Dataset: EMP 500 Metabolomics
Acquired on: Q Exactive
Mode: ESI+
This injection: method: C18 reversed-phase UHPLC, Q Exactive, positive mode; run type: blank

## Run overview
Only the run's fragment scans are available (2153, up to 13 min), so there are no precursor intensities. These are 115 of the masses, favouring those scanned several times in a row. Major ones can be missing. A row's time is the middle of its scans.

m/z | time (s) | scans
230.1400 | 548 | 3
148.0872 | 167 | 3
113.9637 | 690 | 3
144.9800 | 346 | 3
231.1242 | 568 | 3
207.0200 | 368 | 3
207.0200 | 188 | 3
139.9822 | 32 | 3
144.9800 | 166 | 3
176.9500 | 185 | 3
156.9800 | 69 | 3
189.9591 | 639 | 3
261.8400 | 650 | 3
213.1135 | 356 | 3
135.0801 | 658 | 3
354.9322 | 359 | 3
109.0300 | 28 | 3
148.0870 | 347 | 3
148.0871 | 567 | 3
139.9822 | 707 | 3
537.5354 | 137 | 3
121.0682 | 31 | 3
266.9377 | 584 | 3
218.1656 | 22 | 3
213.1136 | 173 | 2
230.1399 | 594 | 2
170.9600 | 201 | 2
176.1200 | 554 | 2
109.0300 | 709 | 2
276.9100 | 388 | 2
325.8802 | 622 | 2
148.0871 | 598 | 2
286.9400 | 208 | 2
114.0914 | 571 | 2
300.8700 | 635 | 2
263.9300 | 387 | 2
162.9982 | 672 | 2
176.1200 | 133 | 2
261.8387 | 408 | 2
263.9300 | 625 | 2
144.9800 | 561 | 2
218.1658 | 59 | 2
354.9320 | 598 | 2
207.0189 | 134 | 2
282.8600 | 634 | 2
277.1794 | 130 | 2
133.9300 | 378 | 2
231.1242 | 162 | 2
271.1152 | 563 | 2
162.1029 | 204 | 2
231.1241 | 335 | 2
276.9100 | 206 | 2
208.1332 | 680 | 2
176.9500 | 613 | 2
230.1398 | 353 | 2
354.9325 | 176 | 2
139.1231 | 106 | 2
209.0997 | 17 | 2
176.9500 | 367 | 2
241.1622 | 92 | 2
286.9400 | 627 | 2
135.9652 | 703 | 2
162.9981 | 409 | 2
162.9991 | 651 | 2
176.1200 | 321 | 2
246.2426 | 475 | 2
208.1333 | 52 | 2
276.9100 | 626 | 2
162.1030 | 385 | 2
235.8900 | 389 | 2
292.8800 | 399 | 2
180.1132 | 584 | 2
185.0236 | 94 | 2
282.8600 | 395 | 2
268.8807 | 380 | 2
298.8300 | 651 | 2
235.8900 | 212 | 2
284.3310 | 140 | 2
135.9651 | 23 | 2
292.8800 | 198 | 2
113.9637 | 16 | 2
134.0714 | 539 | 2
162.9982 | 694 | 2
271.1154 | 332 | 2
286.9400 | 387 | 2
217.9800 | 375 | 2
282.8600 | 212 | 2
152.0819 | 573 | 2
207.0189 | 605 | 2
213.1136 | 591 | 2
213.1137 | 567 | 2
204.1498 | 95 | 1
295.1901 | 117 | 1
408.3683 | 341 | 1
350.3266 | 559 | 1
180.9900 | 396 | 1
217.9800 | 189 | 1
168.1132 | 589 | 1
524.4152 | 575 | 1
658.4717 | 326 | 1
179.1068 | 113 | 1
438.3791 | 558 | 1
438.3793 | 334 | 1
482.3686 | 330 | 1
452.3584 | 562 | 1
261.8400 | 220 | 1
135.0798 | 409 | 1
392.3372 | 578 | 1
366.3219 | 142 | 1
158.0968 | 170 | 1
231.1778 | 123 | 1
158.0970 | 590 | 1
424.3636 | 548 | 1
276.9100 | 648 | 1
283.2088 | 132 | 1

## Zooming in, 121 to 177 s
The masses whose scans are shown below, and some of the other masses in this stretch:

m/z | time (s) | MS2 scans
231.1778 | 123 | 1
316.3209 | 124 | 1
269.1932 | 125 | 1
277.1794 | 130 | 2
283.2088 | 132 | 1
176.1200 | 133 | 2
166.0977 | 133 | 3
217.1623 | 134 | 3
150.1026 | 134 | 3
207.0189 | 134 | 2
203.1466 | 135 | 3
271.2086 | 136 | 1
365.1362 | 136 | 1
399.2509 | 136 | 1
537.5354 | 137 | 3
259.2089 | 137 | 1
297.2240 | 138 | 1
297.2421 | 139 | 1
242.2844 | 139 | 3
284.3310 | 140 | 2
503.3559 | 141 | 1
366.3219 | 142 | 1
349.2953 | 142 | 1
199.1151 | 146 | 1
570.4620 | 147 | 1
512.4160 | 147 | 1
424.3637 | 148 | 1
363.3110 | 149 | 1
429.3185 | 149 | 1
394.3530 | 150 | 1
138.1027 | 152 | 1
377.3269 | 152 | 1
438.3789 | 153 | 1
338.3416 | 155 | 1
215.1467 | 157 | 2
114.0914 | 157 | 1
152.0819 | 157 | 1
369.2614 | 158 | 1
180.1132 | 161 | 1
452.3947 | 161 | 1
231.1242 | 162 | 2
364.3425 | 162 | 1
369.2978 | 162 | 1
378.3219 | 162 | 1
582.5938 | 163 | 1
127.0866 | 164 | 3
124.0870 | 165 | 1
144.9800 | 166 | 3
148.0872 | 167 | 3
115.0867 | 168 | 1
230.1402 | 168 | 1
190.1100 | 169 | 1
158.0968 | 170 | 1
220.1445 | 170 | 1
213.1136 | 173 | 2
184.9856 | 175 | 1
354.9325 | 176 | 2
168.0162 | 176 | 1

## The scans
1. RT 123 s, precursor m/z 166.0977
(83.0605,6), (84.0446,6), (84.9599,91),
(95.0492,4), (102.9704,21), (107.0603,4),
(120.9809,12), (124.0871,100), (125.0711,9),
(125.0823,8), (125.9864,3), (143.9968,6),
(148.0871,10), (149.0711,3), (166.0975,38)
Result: Best ion formula, uncertain: C8H12N3O+.

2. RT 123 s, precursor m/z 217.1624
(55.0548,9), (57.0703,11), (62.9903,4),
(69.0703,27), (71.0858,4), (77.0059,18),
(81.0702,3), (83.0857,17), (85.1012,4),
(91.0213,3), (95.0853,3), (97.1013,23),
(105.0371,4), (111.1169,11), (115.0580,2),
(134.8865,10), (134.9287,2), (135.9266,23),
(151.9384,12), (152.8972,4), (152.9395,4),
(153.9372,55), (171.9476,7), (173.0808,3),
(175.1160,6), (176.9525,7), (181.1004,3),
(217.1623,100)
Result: Likely formula C12H24OS ([M+H]+, ion C12H25OS+). (p = 0.86).
Candidates for C12H24OS [M+H]+, with the chance of each: CCCCCCCCCCCC=S=O (in silico): 15%; something else: 85%
Peaks: 55.0548 C4H7+; 57.0703 C4H9+; 62.9903 CH3OS+; 69.0703 C5H9+; 71.0858 C5H11+; 77.0059 C2H5OS+; 81.0702 C6H9+; 83.0857 C6H11+; 85.1012 C6H13+; 91.0213 C3H7OS+; 95.0853 C7H11+; 97.1013 C7H13+; 105.0371 C4H9OS+; 111.1169 C8H15+; 115.0580 C6H11S+; 175.1160 C9H19OS+; 217.1623 precursor

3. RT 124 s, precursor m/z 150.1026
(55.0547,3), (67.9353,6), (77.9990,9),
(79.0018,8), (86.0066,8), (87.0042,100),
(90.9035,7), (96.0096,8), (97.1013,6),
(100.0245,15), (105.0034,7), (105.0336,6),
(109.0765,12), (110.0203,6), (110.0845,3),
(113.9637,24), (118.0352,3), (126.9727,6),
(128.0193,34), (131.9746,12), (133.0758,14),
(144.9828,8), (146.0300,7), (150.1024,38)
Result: Best ion formula, uncertain: C8H12N3+. This spectrum alone may not be enough to confirm it. Much of the strong signal is not assigned to this ion.

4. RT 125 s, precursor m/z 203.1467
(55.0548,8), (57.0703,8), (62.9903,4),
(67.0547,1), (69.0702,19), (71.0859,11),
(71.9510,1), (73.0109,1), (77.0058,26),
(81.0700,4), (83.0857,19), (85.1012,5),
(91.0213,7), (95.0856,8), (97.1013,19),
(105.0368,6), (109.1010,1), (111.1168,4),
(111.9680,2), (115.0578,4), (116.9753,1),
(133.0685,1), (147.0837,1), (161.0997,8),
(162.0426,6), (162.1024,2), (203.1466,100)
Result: Likely formula C11H22OS ([M+H]+, ion C11H23OS+). (p = 0.75).
Peaks: 55.0548 C4H7+; 57.0703 C4H9+; 62.9903 CH3OS+; 69.0702 C5H9+; 71.0859 C5H11+; 73.0109 C3H5S+; 77.0058 C2H5OS+; 81.0700 C6H9+; 83.0857 C6H11+; 85.1012 C6H13+; 91.0213 C3H7OS+; 95.0856 C7H11+; 97.1013 C7H13+; 105.0368 C4H9OS+; 109.1010 C8H13+; 111.1168 C8H15+; 115.0578 C6H11S+; 133.0685 C6H13OS+; 147.0837 C7H15OS+; 161.0997 C8H17OS+; 203.1466 precursor

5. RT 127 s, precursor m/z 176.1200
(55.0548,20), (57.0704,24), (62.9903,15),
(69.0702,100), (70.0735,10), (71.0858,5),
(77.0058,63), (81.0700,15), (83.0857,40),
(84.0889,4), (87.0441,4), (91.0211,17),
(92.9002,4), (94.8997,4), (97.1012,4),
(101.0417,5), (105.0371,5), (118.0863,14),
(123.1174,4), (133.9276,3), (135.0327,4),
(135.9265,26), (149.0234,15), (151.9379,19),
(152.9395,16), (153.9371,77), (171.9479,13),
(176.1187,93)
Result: Likely formula C10H13N3 ([M+H]+, ion C10H14N3+).

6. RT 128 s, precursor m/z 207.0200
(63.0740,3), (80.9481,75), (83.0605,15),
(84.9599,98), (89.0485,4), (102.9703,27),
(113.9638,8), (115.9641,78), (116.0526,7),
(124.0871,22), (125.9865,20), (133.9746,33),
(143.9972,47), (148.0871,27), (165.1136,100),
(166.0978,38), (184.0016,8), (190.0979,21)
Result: Reads as calcium adduct ion (CaC8H9NO3+). (p = 0.66)

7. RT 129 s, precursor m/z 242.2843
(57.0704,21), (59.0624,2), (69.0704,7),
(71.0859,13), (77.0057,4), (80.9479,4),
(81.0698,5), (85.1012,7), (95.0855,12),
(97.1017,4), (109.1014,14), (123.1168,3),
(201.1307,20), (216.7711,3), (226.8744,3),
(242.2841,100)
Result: Ion formula C16H36N+; adduct and structure open.

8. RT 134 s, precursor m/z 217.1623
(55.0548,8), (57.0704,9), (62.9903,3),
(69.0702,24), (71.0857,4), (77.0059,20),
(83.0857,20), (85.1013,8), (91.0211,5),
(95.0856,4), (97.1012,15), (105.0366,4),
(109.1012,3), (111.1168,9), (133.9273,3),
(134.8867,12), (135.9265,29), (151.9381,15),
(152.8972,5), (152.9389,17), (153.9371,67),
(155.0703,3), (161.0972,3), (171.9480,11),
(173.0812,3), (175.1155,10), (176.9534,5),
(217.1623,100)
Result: Likely formula C12H24OS ([M+H]+, ion C12H25OS+).

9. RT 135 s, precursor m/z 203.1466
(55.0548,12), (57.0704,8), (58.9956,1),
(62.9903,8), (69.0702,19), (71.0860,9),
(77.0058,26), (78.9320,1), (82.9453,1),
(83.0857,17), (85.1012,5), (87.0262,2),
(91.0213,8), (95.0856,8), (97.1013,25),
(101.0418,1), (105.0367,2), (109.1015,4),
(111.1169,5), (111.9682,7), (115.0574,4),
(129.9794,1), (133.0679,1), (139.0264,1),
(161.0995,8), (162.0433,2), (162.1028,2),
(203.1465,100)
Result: Likely formula C11H22OS ([M+H]+, ion C11H23OS+). (p = 0.75).
Peaks: 55.0548 C4H7+; 57.0704 C4H9+; 58.9956 C2H3S+; 62.9903 CH3OS+; 69.0702 C5H9+; 71.0860 C5H11+; 77.0058 C2H5OS+; 83.0857 C6H11+; 85.1012 C6H13+; 87.0262 C4H7S+; 91.0213 C3H7OS+; 95.0856 C7H11+; 97.1013 C7H13+; 101.0418 C5H9S+; 105.0367 C4H9OS+; 109.1015 C8H13+; 111.1169 C8H15+; 115.0574 C6H11S+; 133.0679 C6H13OS+; 161.0995 C8H17OS+; 203.1465 precursor

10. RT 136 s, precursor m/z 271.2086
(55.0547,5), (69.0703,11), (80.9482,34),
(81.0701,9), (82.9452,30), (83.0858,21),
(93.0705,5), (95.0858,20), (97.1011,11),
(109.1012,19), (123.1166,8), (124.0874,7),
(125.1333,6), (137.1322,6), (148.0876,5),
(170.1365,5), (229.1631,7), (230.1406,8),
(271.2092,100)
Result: Low-mass fragments fit 137.1322 C10H17+, 125.1333 C9H17+, 123.1166 C9H15+, 109.1012 C8H13+, 97.1011 C7H13+, 95.0858 C7H11+, 83.0858 C6H11+, 81.0701 C6H9+, 69.0703 C5H9+, 55.0547 C4H7+. No confident formula. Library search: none.

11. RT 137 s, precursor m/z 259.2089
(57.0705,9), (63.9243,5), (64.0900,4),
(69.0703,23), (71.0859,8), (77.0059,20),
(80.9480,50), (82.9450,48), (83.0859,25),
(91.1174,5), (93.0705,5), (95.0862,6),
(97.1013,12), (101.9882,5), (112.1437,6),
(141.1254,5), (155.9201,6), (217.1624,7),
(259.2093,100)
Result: Precursor loses C3H6 to 217.1624. Low-mass fragments fit 97.1013 C7H13+, 83.0859 C6H11+, 71.0859 C5H11+, 69.0703 C5H9+, 57.0705 C4H9+. No confident formula. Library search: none.

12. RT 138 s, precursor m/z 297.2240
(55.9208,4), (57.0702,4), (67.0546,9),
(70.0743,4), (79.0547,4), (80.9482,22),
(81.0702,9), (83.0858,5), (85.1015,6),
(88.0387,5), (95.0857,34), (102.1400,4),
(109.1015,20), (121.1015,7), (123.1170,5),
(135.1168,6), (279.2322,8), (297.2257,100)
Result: Low-mass fragments fit 135.1168 C10H15+, 123.1170 C9H15+, 121.1015 C9H13+, 109.1015 C8H13+, 95.0857 C7H11+, 88.0387 C3H6NO2+, 85.1015 C6H13+, 83.0858 C6H11+, 81.0702 C6H9+, 79.0547 C6H7+, 67.0546 C5H7+, 57.0702 C4H9+. No confident formula. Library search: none.

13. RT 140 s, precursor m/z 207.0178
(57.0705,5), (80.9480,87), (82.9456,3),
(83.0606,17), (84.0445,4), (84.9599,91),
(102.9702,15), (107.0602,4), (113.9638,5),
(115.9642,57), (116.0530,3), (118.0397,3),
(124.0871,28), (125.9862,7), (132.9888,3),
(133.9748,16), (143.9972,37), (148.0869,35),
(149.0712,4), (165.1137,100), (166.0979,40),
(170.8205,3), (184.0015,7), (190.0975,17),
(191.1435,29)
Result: Low-mass fragments fit 83.0606 C4H7N2+. No confident formula. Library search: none.

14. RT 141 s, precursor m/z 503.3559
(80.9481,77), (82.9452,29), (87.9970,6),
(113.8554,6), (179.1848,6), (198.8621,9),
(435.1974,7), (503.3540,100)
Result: Ion formula C25H52NaO8+; adduct and structure open. Another ion of the same compound would help confirm this. Much of the strong signal is not assigned to this ion.

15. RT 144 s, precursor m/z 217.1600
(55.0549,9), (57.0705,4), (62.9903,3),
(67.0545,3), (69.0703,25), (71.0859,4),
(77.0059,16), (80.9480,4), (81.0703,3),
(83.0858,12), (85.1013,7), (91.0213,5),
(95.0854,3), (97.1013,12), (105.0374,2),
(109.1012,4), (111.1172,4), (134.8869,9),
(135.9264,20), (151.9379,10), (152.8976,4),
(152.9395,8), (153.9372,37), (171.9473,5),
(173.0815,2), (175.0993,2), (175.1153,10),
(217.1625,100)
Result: Low-mass fragments fit 111.1172 C8H15+, 109.1012 C8H13+, 97.1013 C7H13+, 95.0854 C7H11+, 85.1013 C6H13+, 83.0858 C6H11+, 81.0703 C6H9+, 71.0859 C5H11+, 69.0703 C5H9+, 67.0545 C5H7+, 57.0705 C4H9+, 55.0549 C4H7+. No confident formula. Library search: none.

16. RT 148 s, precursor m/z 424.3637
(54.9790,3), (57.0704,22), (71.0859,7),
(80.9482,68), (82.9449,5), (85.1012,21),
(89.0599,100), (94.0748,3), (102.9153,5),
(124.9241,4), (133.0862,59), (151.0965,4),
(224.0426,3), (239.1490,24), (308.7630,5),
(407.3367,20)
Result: [M+NH4]+ of C22H46O6; probably Laureth-5, CCCCCCCCCCCCOCCOCCOCCOCCOCCO or a near isomer. (p = 0.89).
Candidates for C22H46O6 [M+NH4]+, with the chance of each: Laureth-5, CCCCCCCCCCCCOCCOCCOCCOCCOCCO: 33%; CCCCCC(C)CCCCCOCCOCCOCCOCCOCCO: 7%; CCCCCCCCC(C)CCOCCOCCOCCOCCOCCO: 6%; CCCCCCC(C)CCCCOCCOCCOCCOCCOCCO: 3%; something else: 51%
Peaks: 57.0704 C4H9+; 71.0859 C5H11+; 85.1012 C6H13+; 151.0965 C6H15O4+; 239.1490 C10H23O6+; 407.3367 C22H47O6+

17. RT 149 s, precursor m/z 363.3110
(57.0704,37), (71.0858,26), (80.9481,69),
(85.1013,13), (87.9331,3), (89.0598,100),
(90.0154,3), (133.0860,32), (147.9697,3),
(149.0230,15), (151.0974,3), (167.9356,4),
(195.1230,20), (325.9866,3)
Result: [M+H]+ of C20H42O5; probably 3,6,9,12-Tetraoxatetracosan-1-ol, CCCCCCCCCCCCOCCOCCOCCOCCO or a near isomer. (p = 0.87).
Peaks: 57.0704 C4H9+; 71.0858 C5H11+; 85.1013 C6H13+; 195.1230 C8H19O5+

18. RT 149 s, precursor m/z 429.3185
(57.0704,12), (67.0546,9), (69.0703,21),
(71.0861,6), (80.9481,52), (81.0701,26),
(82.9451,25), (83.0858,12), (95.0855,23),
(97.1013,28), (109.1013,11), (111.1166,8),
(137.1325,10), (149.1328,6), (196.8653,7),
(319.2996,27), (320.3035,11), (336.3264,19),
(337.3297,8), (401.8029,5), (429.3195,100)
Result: Appears at about the same time as scan 16, and the two masses fit one molecule, C22H46O6, as [M+NH4]+ there and [M+Na]+ here. So this ion is probably C22H46NaO6+.
Peaks: 57.0704 C4H9+; 67.0546 C5H7+; 69.0703 C5H9+; 71.0861 C5H11+; 81.0701 C6H9+; 83.0858 C6H11+; 95.0855 C7H11+; 97.1013 C7H13+; 109.1013 C8H13+; 111.1166 C8H15+; 137.1325 C10H17+; 149.1328 C11H17+; 429.3195 precursor

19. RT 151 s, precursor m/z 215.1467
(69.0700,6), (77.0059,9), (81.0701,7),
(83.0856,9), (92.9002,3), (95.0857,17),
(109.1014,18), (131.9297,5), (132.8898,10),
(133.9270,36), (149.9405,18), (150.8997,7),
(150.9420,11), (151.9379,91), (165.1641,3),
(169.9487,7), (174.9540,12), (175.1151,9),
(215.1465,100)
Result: Best ion formula, uncertain: C12H23OS+. This spectrum alone may not be enough to confirm it.

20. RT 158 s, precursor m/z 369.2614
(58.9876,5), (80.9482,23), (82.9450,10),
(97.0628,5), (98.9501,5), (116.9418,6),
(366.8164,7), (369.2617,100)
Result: Ion formula C19H38NaO5+; adduct and structure open. Another ion of the same compound would help confirm this.

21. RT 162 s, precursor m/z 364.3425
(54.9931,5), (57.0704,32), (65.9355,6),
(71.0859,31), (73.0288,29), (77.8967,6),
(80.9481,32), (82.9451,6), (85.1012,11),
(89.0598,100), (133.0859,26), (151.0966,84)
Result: Tentatively 2-[2-(2-tetradecoxyethoxy)ethoxy]ethanol, CCCCCCCCCCCCCCOCCOCCOCCO or a related isomer (C20H42O4, [M+NH4]+). (p = 0.52). Likely class: Organooxygen compounds.
Candidates for C20H42O4 [M+NH4]+, with the chance of each: 2-[2-(2-tetradecoxyethoxy)ethoxy]ethanol, CCCCCCCCCCCCCCOCCOCCOCCO: 41%; something else: 59%
Peaks: 57.0704 C4H9+; 71.0859 C5H11+; 73.0288 C3H5O2+; 85.1012 C6H13+; 151.0966 C6H15O4+

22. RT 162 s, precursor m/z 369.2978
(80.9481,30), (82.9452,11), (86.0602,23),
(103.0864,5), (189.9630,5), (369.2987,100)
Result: Comes out with scan 21, and together they fit one molecule, C20H42O4, as [M+NH4]+ there and [M+Na]+ here. The ion is then C20H42NaO4+.

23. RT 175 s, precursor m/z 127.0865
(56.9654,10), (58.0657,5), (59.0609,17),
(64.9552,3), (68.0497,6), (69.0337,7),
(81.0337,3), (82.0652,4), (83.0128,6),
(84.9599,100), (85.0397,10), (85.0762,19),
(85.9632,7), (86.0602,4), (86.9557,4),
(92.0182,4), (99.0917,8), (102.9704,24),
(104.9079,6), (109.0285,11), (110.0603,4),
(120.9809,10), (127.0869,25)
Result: Likely formula C6H10N2O ([M+H]+, ion C6H11N2O+). Much of the strong signal is not assigned to this ion.

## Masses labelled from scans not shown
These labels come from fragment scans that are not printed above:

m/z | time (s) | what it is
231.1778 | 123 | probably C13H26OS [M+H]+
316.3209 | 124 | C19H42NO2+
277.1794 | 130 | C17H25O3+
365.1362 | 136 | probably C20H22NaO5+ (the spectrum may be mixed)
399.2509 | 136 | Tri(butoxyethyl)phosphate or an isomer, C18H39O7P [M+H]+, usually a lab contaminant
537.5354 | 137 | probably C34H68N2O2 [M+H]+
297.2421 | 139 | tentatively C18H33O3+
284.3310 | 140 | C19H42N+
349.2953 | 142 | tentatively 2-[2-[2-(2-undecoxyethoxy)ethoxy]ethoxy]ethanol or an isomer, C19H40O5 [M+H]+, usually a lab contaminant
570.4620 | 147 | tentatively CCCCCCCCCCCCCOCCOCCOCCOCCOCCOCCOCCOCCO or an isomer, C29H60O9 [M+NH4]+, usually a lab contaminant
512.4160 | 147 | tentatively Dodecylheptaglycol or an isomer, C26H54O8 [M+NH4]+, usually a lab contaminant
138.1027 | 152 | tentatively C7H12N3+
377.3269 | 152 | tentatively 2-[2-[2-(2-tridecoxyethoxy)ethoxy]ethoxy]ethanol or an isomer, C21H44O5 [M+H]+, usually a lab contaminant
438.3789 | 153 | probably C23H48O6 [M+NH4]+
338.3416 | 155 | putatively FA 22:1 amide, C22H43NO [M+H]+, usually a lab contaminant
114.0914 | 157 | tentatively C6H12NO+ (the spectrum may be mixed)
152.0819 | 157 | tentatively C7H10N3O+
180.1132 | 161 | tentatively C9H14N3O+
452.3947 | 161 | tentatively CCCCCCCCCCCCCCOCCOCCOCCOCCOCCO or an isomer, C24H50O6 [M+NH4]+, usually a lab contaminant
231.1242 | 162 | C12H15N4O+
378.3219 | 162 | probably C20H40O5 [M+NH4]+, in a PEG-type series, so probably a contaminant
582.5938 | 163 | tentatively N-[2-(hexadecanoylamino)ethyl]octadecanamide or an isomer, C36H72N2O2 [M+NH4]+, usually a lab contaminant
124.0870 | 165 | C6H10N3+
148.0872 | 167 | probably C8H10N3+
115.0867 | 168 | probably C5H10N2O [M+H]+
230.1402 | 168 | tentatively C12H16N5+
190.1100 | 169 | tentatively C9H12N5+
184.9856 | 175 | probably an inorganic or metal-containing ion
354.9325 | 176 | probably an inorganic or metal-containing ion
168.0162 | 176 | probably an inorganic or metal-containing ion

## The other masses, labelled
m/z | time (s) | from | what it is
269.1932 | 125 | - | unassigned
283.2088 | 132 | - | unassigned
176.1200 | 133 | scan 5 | probably C10H13N3 [M+H]+
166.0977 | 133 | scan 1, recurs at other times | tentatively C8H12N3O+ (perhaps background, or a peak's tail)
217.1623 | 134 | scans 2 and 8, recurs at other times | probably C12H24OS [M+H]+ (perhaps background, or a peak's tail)
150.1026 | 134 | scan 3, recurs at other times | tentatively C8H12N3+ (the spectrum may be mixed) (perhaps background, or a peak's tail)
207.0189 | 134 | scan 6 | probably a calcium adduct ion
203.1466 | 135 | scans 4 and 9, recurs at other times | probably C11H22OS [M+H]+ (perhaps background, or a peak's tail)
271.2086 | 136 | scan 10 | unassigned
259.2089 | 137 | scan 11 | unassigned
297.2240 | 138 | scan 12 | unassigned
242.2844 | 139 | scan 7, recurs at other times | probably C16H36N+ (perhaps background, or a peak's tail)
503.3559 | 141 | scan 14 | probably C25H52NaO8+ (the spectrum may be mixed)
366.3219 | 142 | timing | probably [M+NH4]+ of the molecule that gives 349.2953 (C19H40O5), usually a lab contaminant
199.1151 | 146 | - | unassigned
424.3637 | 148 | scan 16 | likely Laureth-5 or an isomer, C22H46O6 [M+NH4]+, usually a lab contaminant
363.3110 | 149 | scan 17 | likely 3,6,9,12-Tetraoxatetracosan-1-ol or an isomer, C20H42O5 [M+H]+, usually a lab contaminant
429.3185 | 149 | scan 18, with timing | probably [M+Na]+ of the molecule that gives 424.3637 (likely Laureth-5 or an isomer), usually a lab contaminant
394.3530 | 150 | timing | probably [M+NH4]+ of the molecule that gives 377.3269 (C21H44O5), usually a lab contaminant
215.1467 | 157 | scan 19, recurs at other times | tentatively C12H23OS+ (perhaps background, or a peak's tail)
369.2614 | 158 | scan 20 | probably C19H38NaO5+
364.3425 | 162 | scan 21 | tentatively 2-[2-(2-tetradecoxyethoxy)ethoxy]ethanol or an isomer, C20H42O4 [M+NH4]+, usually a lab contaminant
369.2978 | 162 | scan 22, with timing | probably [M+Na]+ of the molecule that gives 364.3425 (tentatively 2-[2-(2-tetradecoxyethoxy)ethoxy]ethanol or an isomer), usually a lab contaminant
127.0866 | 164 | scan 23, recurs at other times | probably C6H10N2O [M+H]+ (the spectrum may be mixed) (perhaps background, or a peak's tail)
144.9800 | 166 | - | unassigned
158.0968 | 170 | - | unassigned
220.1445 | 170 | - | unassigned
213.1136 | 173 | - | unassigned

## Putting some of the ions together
- At 142 s, 2 masses probably come from one molecule, tentatively 2-[2-[2-(2-undecoxyethoxy)ethoxy]ethoxy]ethanol or an isomer (C19H40O5), usually a lab contaminant: 349.2953 [M+H]+ and 366.3219 [M+NH4]+.
- At 148 s, 2 masses probably come from one molecule, likely Laureth-5 or an isomer (C22H46O6), usually a lab contaminant: 424.3637 [M+NH4]+ and 429.3185 [M+Na]+.
- At 152 s, 2 masses probably come from one molecule, tentatively 2-[2-[2-(2-tridecoxyethoxy)ethoxy]ethoxy]ethanol or an isomer (C21H44O5), usually a lab contaminant: 377.3269 [M+H]+ and 394.3530 [M+NH4]+.
- At 162 s, 2 masses probably come from one molecule, tentatively 2-[2-(2-tetradecoxyethoxy)ethoxy]ethanol or an isomer (C20H42O4), usually a lab contaminant: 364.3425 [M+NH4]+ and 369.2978 [M+Na]+.